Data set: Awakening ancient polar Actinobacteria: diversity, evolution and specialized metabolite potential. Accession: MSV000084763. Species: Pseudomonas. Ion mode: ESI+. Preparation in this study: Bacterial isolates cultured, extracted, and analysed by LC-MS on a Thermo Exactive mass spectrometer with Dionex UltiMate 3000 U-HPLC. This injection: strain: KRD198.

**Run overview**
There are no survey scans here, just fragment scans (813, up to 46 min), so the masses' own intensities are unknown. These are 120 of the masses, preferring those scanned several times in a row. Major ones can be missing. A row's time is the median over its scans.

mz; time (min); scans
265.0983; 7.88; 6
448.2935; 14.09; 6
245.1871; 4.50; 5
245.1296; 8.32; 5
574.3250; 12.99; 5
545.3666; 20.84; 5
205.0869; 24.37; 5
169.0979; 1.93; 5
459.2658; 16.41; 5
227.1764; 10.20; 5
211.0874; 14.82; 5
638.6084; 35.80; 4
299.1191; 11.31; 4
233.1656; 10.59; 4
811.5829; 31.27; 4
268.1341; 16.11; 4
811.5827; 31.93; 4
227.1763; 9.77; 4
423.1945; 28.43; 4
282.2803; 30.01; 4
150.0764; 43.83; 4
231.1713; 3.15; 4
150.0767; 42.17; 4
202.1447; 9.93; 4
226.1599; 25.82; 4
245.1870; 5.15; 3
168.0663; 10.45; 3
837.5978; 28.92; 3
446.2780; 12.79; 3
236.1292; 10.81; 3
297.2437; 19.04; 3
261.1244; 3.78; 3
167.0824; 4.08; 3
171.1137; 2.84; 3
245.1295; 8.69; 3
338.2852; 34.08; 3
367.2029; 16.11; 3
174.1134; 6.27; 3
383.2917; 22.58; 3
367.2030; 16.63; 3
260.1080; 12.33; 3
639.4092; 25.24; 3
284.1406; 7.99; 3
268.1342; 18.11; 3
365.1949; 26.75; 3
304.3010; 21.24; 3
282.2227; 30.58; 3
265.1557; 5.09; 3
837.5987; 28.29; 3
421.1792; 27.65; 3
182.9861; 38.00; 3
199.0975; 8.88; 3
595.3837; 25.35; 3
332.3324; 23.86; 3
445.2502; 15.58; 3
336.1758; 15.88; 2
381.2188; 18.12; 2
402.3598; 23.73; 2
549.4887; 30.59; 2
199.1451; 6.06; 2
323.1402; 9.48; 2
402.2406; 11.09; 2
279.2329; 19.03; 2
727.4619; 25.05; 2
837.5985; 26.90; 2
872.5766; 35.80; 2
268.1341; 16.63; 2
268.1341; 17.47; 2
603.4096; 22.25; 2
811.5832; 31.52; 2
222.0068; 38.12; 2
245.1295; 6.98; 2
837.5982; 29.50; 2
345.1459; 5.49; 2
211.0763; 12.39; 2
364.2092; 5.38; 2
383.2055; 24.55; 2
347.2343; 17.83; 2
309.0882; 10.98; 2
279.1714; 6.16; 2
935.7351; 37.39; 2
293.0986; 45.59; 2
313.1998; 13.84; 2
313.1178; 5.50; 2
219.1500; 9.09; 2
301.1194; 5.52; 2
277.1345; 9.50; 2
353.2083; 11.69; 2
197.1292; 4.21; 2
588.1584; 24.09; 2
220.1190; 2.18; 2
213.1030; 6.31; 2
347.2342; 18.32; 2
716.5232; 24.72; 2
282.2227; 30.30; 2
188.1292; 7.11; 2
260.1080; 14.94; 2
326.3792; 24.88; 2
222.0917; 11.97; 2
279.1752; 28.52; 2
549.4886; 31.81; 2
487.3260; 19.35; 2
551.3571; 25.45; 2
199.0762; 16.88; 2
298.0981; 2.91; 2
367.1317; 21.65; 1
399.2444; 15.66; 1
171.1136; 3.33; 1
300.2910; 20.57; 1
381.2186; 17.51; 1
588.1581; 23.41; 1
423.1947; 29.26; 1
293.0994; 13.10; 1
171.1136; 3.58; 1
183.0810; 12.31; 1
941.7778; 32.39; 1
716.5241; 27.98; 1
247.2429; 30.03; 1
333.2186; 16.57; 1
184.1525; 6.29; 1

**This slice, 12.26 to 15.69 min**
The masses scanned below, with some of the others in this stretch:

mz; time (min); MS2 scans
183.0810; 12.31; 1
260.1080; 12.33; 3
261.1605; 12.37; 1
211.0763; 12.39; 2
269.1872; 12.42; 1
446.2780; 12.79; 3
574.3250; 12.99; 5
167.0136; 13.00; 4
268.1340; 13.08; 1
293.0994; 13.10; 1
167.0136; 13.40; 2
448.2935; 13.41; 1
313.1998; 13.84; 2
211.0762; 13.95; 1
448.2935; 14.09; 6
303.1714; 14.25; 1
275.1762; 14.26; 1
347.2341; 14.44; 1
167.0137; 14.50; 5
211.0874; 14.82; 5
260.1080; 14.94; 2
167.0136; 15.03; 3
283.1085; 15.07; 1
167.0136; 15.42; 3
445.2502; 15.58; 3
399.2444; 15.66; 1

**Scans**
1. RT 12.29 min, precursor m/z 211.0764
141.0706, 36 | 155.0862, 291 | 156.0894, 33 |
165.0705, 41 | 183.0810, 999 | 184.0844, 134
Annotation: Composition C14H11O2+; not identified further. Estimated probability 1.00.
Peaks: 183.0810 = C13H11O+ loss of CO; 165.0705 = C13H9+ loss of CH2O2; 155.0862 = C12H11+ loss of C2O2

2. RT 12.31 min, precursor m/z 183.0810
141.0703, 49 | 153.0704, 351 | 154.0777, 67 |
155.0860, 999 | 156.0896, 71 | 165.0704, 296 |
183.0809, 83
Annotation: Ion C13H11O+, likely [M+H]+ of C13H10O; structure open. Estimated probability 0.75.
Peaks: 183.0809 = C13H11O+ precursor; 165.0704 = C13H9+ loss of H2O; 155.0860 = C12H11+ loss of CO; 153.0704 = C12H9+ loss of CH2O; 141.0703 = C11H9+ loss of C2H2O

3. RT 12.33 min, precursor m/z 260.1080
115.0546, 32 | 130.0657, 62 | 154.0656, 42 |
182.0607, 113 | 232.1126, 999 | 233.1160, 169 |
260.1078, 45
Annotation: Composition C18H14NO+; not identified further. Estimated probability 0.99.
Peaks: 260.1078 = C18H14NO+ precursor; 232.1126 = C17H14N+ loss of CO; 182.0607 = C12H8NO+ loss of C6H6; 154.0656 = C11H8N+ loss of C7H6O; 130.0657 = C9H8N+ loss of C9H6O

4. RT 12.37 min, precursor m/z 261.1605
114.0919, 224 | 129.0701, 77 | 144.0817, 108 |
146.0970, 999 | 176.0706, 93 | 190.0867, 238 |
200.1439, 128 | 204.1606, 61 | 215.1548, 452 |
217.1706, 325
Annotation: Precursor ion composition C15H21N2O2+; no structure assigned.
Peaks: 217.1706 = C14H21N2+ loss of CO2; 215.1548 = C14H19N2+ loss of CH2O2; 200.1439 = C14H18N+ loss of CH3NO2; 190.0867 = C11H12NO2+ loss of C4H9N; 176.0706 = C10H10NO2+ loss of C5H11N; 146.0970 = C10H12N+ loss of C5H9NO2; 144.0817 = C10H10N+ loss of C5H11NO2; 129.0701 = C10H9+ loss of C5H12N2O2; 114.0919 = C6H12NO+ loss of C9H9NO

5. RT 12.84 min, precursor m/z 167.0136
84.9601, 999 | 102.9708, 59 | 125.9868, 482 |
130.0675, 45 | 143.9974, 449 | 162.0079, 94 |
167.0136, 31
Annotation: Reads as inorganic or metal-containing ion. Estimated probability 0.80.

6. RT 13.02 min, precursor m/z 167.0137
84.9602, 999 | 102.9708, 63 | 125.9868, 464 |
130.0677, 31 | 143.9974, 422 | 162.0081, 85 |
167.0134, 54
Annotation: Reads as inorganic or metal-containing ion. Estimated probability 0.80.

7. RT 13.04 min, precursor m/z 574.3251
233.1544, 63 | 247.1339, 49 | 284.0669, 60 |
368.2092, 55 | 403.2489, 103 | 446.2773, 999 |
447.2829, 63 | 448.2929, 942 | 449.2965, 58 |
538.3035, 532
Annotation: Precursor loses 2 H2O to 538.3035.

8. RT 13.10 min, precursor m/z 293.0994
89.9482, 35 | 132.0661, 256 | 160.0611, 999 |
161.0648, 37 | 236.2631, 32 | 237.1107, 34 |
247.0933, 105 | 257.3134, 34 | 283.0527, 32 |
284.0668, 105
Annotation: Best ion formula, uncertain: C10H17N2O8+. This spectrum alone may not be enough to confirm it. Estimated probability 0.52.
Peaks: 247.0933 = C9H15N2O6+ loss of CH2O2; 160.0611 = C6H10NO4+ loss of C4H7NO4; 132.0661 = C5H10NO3+ loss of C5H7NO5
Ranked candidates for C10H16N2O8 [M+H]+: 0.35 EDTA, O=C(O)CN(CCN(CC(=O)O)CC(=O)O)CC(=O)O; 0.65 something else

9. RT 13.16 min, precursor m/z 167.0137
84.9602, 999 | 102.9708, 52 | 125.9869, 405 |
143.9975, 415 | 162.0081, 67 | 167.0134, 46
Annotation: Reads as inorganic or metal-containing ion. Estimated probability 0.80.

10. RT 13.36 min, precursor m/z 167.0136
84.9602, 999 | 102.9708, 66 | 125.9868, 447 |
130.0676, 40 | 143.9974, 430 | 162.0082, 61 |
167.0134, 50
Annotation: Reads as inorganic or metal-containing ion. Estimated probability 0.80.

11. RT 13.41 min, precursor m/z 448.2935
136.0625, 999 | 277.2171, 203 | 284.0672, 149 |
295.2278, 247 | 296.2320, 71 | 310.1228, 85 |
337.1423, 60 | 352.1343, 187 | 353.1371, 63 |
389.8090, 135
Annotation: Best ion formula, uncertain: C23H38N5O4+. Estimated probability 0.58.
Peaks: 295.2278 = C18H31O3+ loss of C5H7N5O; 277.2171 = C18H29O2+ loss of C5H9N5O2; 136.0625 = C5H6N5+

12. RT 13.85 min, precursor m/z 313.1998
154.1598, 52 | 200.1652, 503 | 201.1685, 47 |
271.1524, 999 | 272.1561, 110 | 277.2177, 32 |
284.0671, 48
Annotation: Precursor loses C3H6 to 271.1524. Fragments with one fitting formula: 154.1598 C10H20N+.

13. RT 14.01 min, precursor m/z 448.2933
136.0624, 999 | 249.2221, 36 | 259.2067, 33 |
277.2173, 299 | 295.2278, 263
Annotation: Ion C23H38N5O4+, likely [M+H]+ of C23H37N5O4; structure open. Estimated probability 0.76.
Peaks: 295.2278 = C18H31O3+ loss of C5H7N5O; 277.2173 = C18H29O2+ loss of C5H9N5O2; 136.0624 = C5H6N5+

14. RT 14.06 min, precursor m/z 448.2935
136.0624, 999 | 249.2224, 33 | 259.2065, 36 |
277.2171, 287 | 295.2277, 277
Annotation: Ion C23H38N5O4+, likely [M+H]+ of C23H37N5O4; structure open. Estimated probability 0.76.
Peaks: 295.2277 = C18H31O3+ loss of C5H7N5O; 277.2171 = C18H29O2+ loss of C5H9N5O2; 136.0624 = C5H6N5+

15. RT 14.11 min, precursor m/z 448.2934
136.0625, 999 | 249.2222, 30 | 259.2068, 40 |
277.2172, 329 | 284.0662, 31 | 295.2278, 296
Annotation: Ion C23H38N5O4+, likely [M+H]+ of C23H37N5O4; structure open. Estimated probability 0.76.
Peaks: 295.2278 = C18H31O3+ loss of C5H7N5O; 277.2172 = C18H29O2+ loss of C5H9N5O2; 259.2068 = C18H27O+ loss of C5H11N5O3; 136.0625 = C5H6N5+

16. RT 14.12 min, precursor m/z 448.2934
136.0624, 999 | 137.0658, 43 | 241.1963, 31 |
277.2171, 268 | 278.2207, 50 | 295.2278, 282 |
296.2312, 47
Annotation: Ion C23H38N5O4+, likely [M+H]+ of C23H37N5O4; structure open. Estimated probability 0.76.
Peaks: 295.2278 = C18H31O3+ loss of C5H7N5O; 277.2171 = C18H29O2+ loss of C5H9N5O2; 136.0624 = C5H6N5+

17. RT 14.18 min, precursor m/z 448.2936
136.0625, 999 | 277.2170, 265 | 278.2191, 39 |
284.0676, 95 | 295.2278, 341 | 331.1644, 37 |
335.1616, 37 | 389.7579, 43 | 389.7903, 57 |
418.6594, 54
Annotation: Ion C23H38N5O4+, likely [M+H]+ of C23H37N5O4; structure open. Estimated probability 0.74.
Peaks: 295.2278 = C18H31O3+ loss of C5H7N5O; 277.2170 = C18H29O2+ loss of C5H9N5O2; 136.0625 = C5H6N5+

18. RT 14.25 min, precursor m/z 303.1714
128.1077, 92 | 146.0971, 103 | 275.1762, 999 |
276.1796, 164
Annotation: Precursor loses CO to 275.1762. Tentative formulas, best first: C17H23N2O3+, score 0.86. Top candidate: [M+H]+ of C17H22N2O3. Assuming C17H23N2O3+: peaks explained: 275.1762 C16H23N2O2+, 146.0971 C10H12N+, 128.1077 C7H14NO+.

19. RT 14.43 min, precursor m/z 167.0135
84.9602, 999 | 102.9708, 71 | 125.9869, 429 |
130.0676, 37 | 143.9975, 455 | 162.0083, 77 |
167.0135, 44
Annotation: Reads as inorganic or metal-containing ion. Estimated probability 0.80.

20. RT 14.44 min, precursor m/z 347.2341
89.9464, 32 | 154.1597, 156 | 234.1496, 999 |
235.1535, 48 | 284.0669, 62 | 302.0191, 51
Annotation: Fragments with one fitting formula: 154.1597 C10H20N+. Tentative formulas, best first: C20H31N2O3+, score 0.36.

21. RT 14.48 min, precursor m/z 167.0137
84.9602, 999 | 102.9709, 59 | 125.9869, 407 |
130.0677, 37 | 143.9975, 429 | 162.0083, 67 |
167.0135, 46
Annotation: Reads as inorganic or metal-containing ion. Estimated probability 0.80.

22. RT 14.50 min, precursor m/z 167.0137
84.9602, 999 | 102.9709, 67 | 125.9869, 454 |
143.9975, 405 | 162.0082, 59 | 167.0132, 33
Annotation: Reads as inorganic or metal-containing ion. Estimated probability 0.80.

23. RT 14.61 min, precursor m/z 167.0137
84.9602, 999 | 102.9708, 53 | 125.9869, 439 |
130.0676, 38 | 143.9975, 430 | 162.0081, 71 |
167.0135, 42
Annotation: Reads as inorganic or metal-containing ion. Estimated probability 0.80.

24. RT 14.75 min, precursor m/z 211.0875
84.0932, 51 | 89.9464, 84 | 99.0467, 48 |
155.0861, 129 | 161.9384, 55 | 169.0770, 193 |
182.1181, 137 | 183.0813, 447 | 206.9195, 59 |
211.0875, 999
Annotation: Ion C13H11N2O+, likely [M+H]+ of C13H10N2O; structure open.

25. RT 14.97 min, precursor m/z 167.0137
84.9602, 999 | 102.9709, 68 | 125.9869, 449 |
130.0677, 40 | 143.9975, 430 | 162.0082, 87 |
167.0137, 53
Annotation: Reads as inorganic or metal-containing ion. Estimated probability 0.80.

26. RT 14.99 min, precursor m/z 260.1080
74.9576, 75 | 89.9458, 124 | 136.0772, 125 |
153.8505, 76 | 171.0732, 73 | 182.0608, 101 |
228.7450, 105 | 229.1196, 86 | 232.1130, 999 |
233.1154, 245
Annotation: Best ion formula, uncertain: C18H14NO+. Estimated probability 0.64.
Peaks: 232.1130 = C17H14N+ loss of CO; 182.0608 = C12H8NO+ loss of C6H6

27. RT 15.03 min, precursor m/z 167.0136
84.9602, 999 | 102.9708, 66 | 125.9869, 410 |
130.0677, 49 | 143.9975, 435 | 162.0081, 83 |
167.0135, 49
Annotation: Reads as inorganic or metal-containing ion. Estimated probability 0.80.

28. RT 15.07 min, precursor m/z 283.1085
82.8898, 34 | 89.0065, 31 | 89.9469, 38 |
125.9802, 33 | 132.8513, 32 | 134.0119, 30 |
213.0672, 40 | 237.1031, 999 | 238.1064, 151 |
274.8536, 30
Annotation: Precursor loses CH2O2 to 237.1031. Tentative formulas, best first: C16H15N2O3+, score 0.82. Top candidate: [M+H]+ of C16H14N2O3. Assuming C16H15N2O3+: assigned ions: 237.1031 C15H13N2O+, 213.0672 C12H9N2O2+.

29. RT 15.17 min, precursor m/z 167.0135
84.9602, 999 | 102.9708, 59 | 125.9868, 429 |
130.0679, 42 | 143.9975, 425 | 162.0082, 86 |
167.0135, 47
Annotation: Reads as inorganic or metal-containing ion. Estimated probability 0.80.

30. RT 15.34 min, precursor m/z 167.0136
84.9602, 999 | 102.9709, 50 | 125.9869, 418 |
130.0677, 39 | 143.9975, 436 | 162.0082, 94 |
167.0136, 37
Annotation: Reads as inorganic or metal-containing ion. Estimated probability 0.80.

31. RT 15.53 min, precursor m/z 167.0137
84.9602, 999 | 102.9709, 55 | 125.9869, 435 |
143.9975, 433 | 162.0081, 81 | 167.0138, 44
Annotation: Reads as inorganic or metal-containing ion. Estimated probability 0.80.

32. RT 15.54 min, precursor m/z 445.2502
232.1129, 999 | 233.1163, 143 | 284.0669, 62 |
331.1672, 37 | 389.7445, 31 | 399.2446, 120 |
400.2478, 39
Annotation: Best ion formula, uncertain: C28H33N2O3+. Estimated probability 0.58.
Peaks: 399.2446 = C27H31N2O+ loss of CH2O2; 232.1129 = C17H14N+

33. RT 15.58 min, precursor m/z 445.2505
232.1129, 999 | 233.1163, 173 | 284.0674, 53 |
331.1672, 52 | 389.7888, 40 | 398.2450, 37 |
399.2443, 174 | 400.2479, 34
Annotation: Best ion formula, uncertain: C28H33N2O3+. Estimated probability 0.58.
Peaks: 399.2443 = C27H31N2O+ loss of CH2O2; 232.1129 = C17H14N+

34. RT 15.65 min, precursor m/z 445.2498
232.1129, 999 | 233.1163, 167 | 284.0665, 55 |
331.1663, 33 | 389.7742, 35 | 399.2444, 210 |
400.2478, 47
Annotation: Best ion formula, uncertain: C28H33N2O3+. Estimated probability 0.58.
Peaks: 399.2444 = C27H31N2O+ loss of CH2O2; 232.1129 = C17H14N+

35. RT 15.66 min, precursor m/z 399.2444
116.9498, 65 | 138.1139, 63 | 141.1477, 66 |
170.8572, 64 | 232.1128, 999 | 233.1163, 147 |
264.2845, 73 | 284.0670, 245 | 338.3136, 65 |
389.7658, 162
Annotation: Best ion formula, uncertain: C27H31N2O+. Estimated probability 0.68.
Peaks: 232.1128 = C17H14N+ loss of C10H17NO
Ranked candidates for C27H30N2O [M+H]+: 0.16 Nc1cccc(-c2ccc3cc(CC4CCN(C5CCCCC5)C4=O)ccc3c2)c1; 0.84 something else

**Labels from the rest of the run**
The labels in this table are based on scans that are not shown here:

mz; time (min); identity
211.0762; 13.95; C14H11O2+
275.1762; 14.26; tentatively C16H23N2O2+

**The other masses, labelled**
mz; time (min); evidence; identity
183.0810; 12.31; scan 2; probably C13H10O [M+H]+
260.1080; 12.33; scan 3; C18H14NO+
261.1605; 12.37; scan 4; C15H21N2O2+
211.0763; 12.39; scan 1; C14H11O2+
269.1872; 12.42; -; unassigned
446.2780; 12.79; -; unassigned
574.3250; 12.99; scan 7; unassigned
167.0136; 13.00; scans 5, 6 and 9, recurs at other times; probably an inorganic or metal-containing ion (perhaps background, or a peak's tail)
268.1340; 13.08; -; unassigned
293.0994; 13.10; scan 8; tentatively C10H17N2O8+
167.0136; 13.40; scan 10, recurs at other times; probably an inorganic or metal-containing ion (perhaps background, or a peak's tail)
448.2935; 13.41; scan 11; tentatively C23H38N5O4+
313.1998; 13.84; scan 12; unassigned
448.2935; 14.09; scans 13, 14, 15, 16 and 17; probably C23H37N5O4 [M+H]+
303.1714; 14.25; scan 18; unassigned
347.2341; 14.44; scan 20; unassigned
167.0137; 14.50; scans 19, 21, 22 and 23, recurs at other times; probably an inorganic or metal-containing ion (perhaps background, or a peak's tail)
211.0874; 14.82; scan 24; probably C13H10N2O [M+H]+
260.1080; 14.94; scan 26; tentatively C18H14NO+
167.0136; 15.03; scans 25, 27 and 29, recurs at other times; probably an inorganic or metal-containing ion (perhaps background, or a peak's tail)
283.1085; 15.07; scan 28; unassigned
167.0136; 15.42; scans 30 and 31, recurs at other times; probably an inorganic or metal-containing ion (perhaps background, or a peak's tail)
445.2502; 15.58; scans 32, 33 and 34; tentatively C28H33N2O3+
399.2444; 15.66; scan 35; tentatively C27H31N2O+